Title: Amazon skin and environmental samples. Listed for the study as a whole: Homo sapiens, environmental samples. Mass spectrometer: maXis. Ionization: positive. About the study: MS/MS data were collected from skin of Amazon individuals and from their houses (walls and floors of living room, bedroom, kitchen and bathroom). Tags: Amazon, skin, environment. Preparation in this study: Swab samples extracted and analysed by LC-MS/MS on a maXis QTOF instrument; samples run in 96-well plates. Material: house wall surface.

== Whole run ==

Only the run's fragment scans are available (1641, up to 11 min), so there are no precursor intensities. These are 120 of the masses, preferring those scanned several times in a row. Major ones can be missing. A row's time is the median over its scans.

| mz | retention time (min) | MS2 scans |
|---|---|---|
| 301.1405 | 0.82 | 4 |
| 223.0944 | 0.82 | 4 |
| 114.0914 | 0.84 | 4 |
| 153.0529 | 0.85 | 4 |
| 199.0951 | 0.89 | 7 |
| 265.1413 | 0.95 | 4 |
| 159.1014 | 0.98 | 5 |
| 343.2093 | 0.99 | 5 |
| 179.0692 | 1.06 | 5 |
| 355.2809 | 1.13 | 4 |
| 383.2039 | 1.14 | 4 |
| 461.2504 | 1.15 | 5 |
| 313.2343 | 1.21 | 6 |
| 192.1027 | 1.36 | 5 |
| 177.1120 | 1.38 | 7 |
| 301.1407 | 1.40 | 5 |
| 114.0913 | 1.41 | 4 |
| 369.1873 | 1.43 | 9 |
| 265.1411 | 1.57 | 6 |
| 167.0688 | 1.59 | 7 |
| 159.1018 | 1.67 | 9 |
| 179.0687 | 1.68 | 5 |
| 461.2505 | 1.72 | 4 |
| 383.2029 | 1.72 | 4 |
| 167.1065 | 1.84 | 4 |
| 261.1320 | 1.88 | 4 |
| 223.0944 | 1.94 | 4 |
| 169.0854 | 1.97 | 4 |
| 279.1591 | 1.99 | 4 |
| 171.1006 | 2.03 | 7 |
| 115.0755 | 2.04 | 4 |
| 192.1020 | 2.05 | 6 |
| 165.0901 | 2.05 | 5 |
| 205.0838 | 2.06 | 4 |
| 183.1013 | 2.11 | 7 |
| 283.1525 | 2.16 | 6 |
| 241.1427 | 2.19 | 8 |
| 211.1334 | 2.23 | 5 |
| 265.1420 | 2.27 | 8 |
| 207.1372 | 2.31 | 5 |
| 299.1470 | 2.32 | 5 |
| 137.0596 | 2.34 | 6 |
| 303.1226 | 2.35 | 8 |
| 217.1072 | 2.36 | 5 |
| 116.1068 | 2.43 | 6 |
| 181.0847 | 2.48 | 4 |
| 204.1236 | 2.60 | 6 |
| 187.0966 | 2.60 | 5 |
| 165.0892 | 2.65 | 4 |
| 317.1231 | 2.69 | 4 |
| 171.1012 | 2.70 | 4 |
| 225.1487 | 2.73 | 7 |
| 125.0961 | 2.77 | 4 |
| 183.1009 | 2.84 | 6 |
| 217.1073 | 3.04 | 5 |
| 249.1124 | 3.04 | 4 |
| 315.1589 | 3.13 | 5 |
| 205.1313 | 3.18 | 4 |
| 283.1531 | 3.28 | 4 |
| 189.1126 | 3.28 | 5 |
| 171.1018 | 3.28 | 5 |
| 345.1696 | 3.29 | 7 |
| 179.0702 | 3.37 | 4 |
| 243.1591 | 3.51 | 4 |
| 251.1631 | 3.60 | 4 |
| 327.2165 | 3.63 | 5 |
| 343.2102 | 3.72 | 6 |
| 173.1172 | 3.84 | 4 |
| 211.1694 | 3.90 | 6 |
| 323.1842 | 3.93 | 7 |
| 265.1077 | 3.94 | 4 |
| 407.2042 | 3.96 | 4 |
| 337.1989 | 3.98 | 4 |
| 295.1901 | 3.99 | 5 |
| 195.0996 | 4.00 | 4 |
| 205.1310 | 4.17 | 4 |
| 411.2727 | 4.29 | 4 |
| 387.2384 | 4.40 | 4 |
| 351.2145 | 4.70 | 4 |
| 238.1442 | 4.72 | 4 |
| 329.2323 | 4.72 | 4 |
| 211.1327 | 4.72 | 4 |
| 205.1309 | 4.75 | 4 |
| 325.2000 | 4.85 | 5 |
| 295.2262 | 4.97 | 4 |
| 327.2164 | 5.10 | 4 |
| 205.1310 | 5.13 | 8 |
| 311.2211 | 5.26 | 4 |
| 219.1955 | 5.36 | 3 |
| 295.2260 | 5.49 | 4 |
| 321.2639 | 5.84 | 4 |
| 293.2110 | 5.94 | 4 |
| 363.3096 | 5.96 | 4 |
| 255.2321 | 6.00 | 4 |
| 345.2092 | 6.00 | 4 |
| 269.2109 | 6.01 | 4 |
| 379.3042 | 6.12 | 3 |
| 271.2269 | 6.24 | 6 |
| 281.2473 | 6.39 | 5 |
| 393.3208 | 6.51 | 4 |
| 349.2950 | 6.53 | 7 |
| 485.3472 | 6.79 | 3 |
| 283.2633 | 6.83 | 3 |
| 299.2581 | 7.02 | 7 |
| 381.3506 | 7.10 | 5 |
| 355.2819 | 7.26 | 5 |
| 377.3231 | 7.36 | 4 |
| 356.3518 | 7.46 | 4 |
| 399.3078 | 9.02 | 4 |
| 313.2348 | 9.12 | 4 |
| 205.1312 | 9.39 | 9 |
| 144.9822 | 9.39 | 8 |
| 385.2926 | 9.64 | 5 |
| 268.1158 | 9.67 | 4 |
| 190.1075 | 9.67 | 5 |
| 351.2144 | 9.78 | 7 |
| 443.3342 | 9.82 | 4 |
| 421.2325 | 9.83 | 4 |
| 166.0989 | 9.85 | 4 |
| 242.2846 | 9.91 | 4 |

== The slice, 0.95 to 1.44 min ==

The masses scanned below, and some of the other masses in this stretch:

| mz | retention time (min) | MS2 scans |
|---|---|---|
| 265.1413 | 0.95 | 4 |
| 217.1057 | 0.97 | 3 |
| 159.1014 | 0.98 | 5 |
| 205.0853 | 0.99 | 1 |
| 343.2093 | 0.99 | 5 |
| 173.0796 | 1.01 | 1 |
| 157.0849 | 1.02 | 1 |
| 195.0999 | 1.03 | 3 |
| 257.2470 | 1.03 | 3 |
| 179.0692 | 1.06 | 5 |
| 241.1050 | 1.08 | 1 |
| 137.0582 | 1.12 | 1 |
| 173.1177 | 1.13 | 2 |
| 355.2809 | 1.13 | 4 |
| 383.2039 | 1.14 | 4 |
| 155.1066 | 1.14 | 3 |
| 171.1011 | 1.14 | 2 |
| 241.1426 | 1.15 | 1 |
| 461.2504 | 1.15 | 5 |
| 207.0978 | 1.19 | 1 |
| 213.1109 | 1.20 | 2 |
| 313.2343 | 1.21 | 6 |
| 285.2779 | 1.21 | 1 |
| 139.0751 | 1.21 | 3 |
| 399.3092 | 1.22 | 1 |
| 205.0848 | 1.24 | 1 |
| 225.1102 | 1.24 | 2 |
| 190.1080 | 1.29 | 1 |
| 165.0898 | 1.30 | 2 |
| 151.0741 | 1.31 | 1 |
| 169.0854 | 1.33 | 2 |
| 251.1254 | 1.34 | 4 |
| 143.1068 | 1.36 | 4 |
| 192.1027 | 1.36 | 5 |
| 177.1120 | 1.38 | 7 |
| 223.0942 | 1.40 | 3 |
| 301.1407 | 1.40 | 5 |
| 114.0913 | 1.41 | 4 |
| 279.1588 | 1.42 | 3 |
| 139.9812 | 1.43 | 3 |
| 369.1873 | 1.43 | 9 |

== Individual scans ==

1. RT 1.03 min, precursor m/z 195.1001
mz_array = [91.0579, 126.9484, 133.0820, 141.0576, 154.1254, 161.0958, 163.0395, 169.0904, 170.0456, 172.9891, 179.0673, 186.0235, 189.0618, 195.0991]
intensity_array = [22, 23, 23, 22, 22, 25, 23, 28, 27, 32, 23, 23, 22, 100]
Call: Best ion formula, uncertain: C9H16NaO3+. Another ion of the same compound would help confirm this. Much of the strong signal is not assigned to this ion.

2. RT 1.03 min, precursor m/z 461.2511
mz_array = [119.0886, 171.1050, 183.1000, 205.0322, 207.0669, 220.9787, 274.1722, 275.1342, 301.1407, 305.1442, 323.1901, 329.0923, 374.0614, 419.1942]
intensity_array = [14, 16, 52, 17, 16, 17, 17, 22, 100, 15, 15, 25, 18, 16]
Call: Best ion formula, uncertain: C24H38NaO7+. Much of the strong signal is not assigned to this ion.

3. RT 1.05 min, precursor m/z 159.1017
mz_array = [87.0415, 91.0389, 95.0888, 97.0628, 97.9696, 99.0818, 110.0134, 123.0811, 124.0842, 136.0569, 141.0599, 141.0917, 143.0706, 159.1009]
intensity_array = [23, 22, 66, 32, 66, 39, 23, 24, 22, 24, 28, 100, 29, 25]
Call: The ion is C8H15O3+. Much of the strong signal is not assigned to this ion.

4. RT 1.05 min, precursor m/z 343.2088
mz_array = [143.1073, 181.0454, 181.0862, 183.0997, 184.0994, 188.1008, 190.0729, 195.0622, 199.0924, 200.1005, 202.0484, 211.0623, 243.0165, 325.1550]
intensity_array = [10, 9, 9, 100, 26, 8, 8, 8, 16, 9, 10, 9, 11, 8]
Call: Best ion formula, uncertain: C16H32NaO6+. This scan alone may not settle the call. Estimated probability 0.77.
Peak formulas, by exact mass: 143.1073: C8H15O2+ | 181.0862: C10H13O3+ | 183.0997: C8H16NaO3+ loss of C8H16O3

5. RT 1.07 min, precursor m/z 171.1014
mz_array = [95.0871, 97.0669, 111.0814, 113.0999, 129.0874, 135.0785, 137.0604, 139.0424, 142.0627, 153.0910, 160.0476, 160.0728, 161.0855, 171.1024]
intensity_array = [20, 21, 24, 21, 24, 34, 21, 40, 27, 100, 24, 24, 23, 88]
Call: C9H15O3+; most likely C9H14O3 as [M+H]+. No structure assigned. Much of the strong signal is not assigned to this ion.

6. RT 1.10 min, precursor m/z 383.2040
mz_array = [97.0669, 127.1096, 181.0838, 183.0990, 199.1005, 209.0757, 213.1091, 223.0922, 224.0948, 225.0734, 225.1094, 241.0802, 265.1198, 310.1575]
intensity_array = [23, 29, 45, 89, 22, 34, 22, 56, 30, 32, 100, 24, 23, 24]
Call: No confident match or formula.

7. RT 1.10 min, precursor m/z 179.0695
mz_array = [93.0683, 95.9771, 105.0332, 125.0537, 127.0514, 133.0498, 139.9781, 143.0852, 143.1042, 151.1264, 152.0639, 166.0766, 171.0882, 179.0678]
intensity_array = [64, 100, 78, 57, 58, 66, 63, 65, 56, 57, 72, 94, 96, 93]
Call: Neutral losses: C3H2O3 to 93.0683.

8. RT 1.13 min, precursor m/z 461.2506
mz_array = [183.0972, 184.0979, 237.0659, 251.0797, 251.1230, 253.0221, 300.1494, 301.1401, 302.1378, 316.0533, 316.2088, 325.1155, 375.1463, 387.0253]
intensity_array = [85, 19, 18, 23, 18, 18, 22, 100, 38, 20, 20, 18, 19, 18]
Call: Best ion formula, uncertain: C24H38NaO7+. This scan alone may not settle the call. Much of the strong signal is not assigned to this ion.

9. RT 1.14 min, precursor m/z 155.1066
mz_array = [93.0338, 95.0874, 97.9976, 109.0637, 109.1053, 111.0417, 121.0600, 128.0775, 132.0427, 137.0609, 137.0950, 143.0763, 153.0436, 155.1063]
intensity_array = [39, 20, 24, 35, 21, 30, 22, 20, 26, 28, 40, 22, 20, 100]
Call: The ion is C9H15O2+. Much of the strong signal is not assigned to this ion.

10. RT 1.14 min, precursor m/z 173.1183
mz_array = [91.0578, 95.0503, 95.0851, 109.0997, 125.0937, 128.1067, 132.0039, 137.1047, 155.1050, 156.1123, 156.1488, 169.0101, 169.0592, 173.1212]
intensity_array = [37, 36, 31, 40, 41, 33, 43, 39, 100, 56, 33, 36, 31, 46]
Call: Best ion formula, uncertain: C9H17O3+. Much of the strong signal is not assigned to this ion.

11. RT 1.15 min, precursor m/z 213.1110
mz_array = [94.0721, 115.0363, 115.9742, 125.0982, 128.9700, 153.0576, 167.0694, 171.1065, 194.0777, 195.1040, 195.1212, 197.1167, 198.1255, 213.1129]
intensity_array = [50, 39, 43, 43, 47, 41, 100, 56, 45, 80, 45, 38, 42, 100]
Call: Best ion formula, uncertain: C11H17O4+. This scan alone may not settle the call. Much of the strong signal is not assigned to this ion.

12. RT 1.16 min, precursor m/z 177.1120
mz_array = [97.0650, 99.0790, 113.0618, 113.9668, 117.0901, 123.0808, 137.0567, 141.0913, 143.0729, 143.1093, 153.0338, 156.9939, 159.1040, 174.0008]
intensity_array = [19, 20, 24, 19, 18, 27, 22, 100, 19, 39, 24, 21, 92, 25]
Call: The ion is C8H17O4+. Much of the strong signal is not assigned to this ion.

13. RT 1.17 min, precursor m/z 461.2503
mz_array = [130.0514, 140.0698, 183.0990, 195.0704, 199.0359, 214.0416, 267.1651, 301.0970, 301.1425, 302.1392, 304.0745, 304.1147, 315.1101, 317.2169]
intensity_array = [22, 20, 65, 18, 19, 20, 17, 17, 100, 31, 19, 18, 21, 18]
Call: Best ion formula, uncertain: C24H38NaO7+. This scan alone may not settle the call. Much of the strong signal is not assigned to this ion.

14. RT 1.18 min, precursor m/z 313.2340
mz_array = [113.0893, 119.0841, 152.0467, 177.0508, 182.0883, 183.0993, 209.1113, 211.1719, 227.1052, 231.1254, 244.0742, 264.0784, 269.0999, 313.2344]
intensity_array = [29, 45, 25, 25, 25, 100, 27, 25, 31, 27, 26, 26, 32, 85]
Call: No confident match or formula.

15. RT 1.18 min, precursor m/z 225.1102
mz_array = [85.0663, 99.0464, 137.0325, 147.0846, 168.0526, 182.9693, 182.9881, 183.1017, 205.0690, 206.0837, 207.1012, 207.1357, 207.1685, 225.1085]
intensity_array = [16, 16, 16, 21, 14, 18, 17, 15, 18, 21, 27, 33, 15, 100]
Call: Best ion formula, uncertain: C10H18NaO4+. This spectrum alone may not be enough to confirm it. Much of the strong signal is not assigned to this ion.

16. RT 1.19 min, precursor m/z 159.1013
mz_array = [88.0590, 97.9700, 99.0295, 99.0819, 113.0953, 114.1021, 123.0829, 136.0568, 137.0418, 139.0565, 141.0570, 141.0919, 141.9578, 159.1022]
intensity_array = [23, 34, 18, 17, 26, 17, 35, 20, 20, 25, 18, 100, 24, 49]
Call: The ion is C8H15O3+.

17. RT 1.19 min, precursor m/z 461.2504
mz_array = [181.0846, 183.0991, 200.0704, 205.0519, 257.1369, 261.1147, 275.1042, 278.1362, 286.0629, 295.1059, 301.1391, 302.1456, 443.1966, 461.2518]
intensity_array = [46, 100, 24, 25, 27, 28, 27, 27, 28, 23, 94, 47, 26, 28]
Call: Best ion formula, uncertain: C24H38NaO7+. This scan alone may not settle the call.

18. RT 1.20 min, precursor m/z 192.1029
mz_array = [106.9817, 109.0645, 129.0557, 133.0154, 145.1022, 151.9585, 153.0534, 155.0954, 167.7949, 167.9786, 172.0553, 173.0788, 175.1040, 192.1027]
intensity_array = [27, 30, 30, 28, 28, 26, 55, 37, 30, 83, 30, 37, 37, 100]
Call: Best ion formula, uncertain: C11H14NO2+. Much of the strong signal is not assigned to this ion.

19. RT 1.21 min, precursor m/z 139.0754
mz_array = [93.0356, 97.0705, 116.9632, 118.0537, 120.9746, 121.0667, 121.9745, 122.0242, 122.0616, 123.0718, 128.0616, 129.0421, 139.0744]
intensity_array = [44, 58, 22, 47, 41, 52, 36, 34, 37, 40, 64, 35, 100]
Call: C8H11O2+; most likely C8H10O2 as [M+H]+. No structure assigned. Much of the strong signal is not assigned to this ion.

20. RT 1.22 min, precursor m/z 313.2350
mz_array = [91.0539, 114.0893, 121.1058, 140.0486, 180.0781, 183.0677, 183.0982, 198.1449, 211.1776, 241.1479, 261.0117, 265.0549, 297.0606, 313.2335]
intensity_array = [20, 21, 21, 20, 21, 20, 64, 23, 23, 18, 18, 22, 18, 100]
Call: Low-mass fragments fit 91.0539 C7H7+.

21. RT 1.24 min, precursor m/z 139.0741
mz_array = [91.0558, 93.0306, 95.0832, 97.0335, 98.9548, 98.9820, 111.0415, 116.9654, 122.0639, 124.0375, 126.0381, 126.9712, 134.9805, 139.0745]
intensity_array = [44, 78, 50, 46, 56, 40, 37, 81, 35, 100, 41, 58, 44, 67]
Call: Neutral losses: C2H4 to 111.0415, CO2 to 95.0832.

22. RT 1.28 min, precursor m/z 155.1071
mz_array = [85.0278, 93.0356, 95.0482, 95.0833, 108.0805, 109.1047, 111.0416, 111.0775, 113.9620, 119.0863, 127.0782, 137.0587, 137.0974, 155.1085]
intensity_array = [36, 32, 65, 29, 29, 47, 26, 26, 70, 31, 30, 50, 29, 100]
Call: Neutral losses: H2O to 137.0974, 2 H2O to 119.0863. Low-mass fragments fit 85.0278 C4H5O2+.

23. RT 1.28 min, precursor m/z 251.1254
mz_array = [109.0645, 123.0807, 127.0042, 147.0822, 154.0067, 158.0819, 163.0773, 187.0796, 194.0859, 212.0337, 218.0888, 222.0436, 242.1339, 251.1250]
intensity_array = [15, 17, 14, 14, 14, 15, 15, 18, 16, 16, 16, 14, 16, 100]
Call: Best ion formula, uncertain: C12H20NaO4+. This scan alone may not settle the call. Much of the strong signal is not assigned to this ion.

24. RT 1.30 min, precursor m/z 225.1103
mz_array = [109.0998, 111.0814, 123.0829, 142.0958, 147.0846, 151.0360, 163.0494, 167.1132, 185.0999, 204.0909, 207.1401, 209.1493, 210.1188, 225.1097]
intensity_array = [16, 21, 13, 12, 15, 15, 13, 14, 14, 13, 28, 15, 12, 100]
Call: Best ion formula, uncertain: C10H18NaO4+. This spectrum alone may not be enough to confirm it.

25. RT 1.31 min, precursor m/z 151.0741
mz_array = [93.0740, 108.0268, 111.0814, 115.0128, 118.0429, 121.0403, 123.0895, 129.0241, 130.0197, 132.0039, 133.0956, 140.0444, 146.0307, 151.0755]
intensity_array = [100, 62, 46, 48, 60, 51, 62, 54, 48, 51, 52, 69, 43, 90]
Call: Low-mass fragments fit 111.0814 C7H11O+.

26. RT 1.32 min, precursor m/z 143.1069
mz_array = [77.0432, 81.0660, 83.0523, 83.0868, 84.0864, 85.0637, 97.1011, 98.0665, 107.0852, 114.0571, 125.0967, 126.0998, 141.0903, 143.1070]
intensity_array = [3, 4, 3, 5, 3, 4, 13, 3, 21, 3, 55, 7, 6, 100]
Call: C8H15O2+; most likely C8H14O2 as [M+H]+. No structure assigned. This scan alone may not settle the call. Estimated probability 0.92.
Possible structures for C8H14O2 [M+H]+ (probability): gamma-Octanolactone, CCCCC1CCC(=O)O1 (9%) | 3,6-Octanedione, CCC(=O)CCC(=O)CC (4%) | 6-methylheptane-2,5-dione, CC(=O)CCC(=O)C(C)C (3%) | 3-methylheptane-2,6-dione, CC(=O)CCC(C)C(C)=O (3%) | 2,5-Octanedione, CCCC(=O)CCC(C)=O (3%) | none of these (78%)
Peak formulas, by exact mass: 97.1011: C7H13+ loss of CH2O2 | 107.0852: C8H11+ loss of 2 H2O | 125.0967: C8H13O+ loss of H2O | 143.1070: C8H15O2+ precursor

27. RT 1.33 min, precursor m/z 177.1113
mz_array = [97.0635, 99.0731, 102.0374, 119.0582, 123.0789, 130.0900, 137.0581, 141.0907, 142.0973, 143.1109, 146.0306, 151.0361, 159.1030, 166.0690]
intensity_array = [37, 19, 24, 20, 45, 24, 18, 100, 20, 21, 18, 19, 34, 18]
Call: The ion is C8H17O4+. This scan alone may not settle the call. Much of the strong signal is not assigned to this ion.

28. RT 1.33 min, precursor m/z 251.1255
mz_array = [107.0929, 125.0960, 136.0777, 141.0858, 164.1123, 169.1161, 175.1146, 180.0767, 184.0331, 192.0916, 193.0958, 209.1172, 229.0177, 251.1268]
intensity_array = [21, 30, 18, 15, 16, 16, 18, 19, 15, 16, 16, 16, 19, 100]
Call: Best ion formula, uncertain: C12H20NaO4+. This scan alone may not settle the call. Much of the strong signal is not assigned to this ion.

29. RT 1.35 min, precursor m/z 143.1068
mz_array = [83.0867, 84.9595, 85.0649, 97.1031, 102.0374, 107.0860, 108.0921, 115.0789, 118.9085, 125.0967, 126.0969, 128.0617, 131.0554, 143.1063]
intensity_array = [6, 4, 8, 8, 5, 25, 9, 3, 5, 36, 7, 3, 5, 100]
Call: C8H15O2+; most likely C8H14O2 as [M+H]+. No structure assigned. This scan alone may not settle the call. Estimated probability 0.92.
Possible structures for C8H14O2 [M+H]+ (probability): gamma-Octanolactone, CCCCC1CCC(=O)O1 (9%) | 3,6-Octanedione, CCC(=O)CCC(=O)CC (4%) | 6-methylheptane-2,5-dione, CC(=O)CCC(=O)C(C)C (3%) | 3-methylheptane-2,6-dione, CC(=O)CCC(C)C(C)=O (3%) | 2,5-Octanedione, CCCC(=O)CCC(C)=O (3%) | none of these (78%)
Peak formulas, by exact mass: 85.0649: C5H9O+ loss of C3H6O | 107.0860: C8H11+ loss of 2 H2O | 125.0967: C8H13O+ loss of H2O | 143.1063: C8H15O2+ precursor

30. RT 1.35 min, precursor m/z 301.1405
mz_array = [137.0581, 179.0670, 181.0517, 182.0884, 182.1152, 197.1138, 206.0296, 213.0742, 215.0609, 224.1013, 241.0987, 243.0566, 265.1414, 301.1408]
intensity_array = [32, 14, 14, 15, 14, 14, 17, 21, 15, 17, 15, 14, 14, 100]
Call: Best ion formula, uncertain: C16H22NaO4+. This scan alone may not settle the call. Much of the strong signal is not assigned to this ion.

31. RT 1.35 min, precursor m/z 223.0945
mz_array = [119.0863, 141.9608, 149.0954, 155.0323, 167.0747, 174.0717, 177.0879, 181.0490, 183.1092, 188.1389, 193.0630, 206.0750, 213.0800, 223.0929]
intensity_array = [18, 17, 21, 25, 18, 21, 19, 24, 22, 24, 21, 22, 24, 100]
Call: Best ion formula, uncertain: C10H16NaO4+. Much of the strong signal is not assigned to this ion.

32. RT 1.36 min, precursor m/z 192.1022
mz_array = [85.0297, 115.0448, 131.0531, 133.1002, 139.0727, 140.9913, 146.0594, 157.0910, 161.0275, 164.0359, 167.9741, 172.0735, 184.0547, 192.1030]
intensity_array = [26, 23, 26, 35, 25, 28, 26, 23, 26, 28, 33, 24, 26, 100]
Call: Best ion formula, uncertain: C11H14NO2+. Much of the strong signal is not assigned to this ion.

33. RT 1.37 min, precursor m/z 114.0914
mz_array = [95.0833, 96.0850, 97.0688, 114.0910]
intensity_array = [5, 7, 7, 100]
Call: The ion is C6H12NO+.

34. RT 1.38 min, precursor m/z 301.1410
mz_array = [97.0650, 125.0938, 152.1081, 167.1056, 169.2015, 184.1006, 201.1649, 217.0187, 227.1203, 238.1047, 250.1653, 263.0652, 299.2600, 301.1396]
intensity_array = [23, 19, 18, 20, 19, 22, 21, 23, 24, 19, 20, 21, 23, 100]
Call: Best ion formula, uncertain: C16H22NaO4+. This scan alone may not settle the call. Much of the strong signal is not assigned to this ion.

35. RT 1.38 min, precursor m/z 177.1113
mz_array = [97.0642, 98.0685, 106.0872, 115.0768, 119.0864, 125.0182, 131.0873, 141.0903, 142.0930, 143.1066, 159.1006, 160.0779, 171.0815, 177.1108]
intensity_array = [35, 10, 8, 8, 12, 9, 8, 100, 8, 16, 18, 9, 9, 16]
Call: C8H17O4+; most likely C8H16O4 as [M+H]+. No structure assigned. This scan alone may not settle the call. Estimated probability 0.76.
Possible structures for C8H16O4 [M+H]+ (probability): 2,3,5,6-tetramethyl-1,4-dioxane-2,5-diol, CC1OC(C)(O)C(C)OC1(C)O (11%) | 2-(hydroxymethyl)-2,4,5-trimethyloxolane-3,4-diol, CC1OC(C)(CO)C(O)C1(C)O (11%) | 3,7,8-trihydroxyoctan-4-one, CCC(O)C(=O)CCC(O)CO (3%) | none of these (75%)
Peak formulas, by exact mass: 97.0642: C6H9O+ | 141.0903: C8H13O2+ loss of 2 H2O | 159.1006: C8H15O3+ loss of H2O | 177.1108: C8H17O4+ precursor

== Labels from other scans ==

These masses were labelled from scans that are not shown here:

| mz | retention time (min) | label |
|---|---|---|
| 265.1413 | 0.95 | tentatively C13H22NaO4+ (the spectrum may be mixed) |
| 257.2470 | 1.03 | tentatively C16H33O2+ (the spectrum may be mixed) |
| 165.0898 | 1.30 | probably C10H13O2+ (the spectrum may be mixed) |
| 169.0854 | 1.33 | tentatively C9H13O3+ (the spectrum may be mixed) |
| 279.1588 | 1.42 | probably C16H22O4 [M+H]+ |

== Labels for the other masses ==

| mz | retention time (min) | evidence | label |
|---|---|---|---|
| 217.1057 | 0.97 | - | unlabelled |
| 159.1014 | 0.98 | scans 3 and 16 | probably C8H15O3+ (the spectrum may be mixed) |
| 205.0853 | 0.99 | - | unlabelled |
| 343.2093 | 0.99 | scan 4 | tentatively C16H32NaO6+ |
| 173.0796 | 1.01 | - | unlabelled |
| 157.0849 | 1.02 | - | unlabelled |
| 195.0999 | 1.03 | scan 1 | tentatively C9H16NaO3+ (the spectrum may be mixed) |
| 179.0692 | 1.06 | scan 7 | unlabelled |
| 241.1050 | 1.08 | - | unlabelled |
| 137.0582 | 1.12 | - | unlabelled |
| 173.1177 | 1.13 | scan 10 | tentatively C9H17O3+ (the spectrum may be mixed) |
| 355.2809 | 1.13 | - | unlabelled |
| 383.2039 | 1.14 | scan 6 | unlabelled |
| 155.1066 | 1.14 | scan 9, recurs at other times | probably C9H15O2+ (the spectrum may be mixed) (perhaps background, or a peak's tail) |
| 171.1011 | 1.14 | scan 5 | probably C9H14O3 [M+H]+ (the spectrum may be mixed) |
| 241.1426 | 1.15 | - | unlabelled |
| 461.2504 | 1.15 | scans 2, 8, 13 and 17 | tentatively C24H38NaO7+ (the spectrum may be mixed) |
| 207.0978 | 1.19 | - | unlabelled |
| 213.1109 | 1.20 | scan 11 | tentatively C11H17O4+ (the spectrum may be mixed) |
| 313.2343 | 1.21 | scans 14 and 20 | unlabelled |
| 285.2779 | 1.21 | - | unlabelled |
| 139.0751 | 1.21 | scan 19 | probably C8H10O2 [M+H]+ (the spectrum may be mixed) |
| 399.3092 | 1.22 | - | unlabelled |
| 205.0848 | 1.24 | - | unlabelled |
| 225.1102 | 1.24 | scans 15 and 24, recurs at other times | tentatively C10H18NaO4+ (the spectrum may be mixed) (perhaps background, or a peak's tail) |
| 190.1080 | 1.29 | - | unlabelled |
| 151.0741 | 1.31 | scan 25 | unlabelled |
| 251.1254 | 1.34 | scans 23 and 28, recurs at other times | tentatively C12H20NaO4+ (the spectrum may be mixed) (perhaps background, or a peak's tail) |
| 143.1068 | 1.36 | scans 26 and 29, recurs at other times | probably C8H14O2 [M+H]+ (perhaps background, or a peak's tail) |
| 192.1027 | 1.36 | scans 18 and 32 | tentatively C11H14NO2+ (the spectrum may be mixed) |
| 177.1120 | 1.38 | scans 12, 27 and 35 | probably C8H16O4 [M+H]+ |
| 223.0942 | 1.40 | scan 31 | tentatively C10H16NaO4+ (the spectrum may be mixed) |
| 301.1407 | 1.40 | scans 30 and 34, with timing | probably [M+Na]+ of the molecule that gives 279.1588 (C16H22O4) |
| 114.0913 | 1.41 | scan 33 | probably C6H12NO+ |
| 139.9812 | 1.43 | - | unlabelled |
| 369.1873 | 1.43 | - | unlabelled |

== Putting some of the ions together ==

- At 1.42 min, 2 masses probably come from one molecule, C16H22O4: 279.1588 [M+H]+ and 301.1407 [M+Na]+.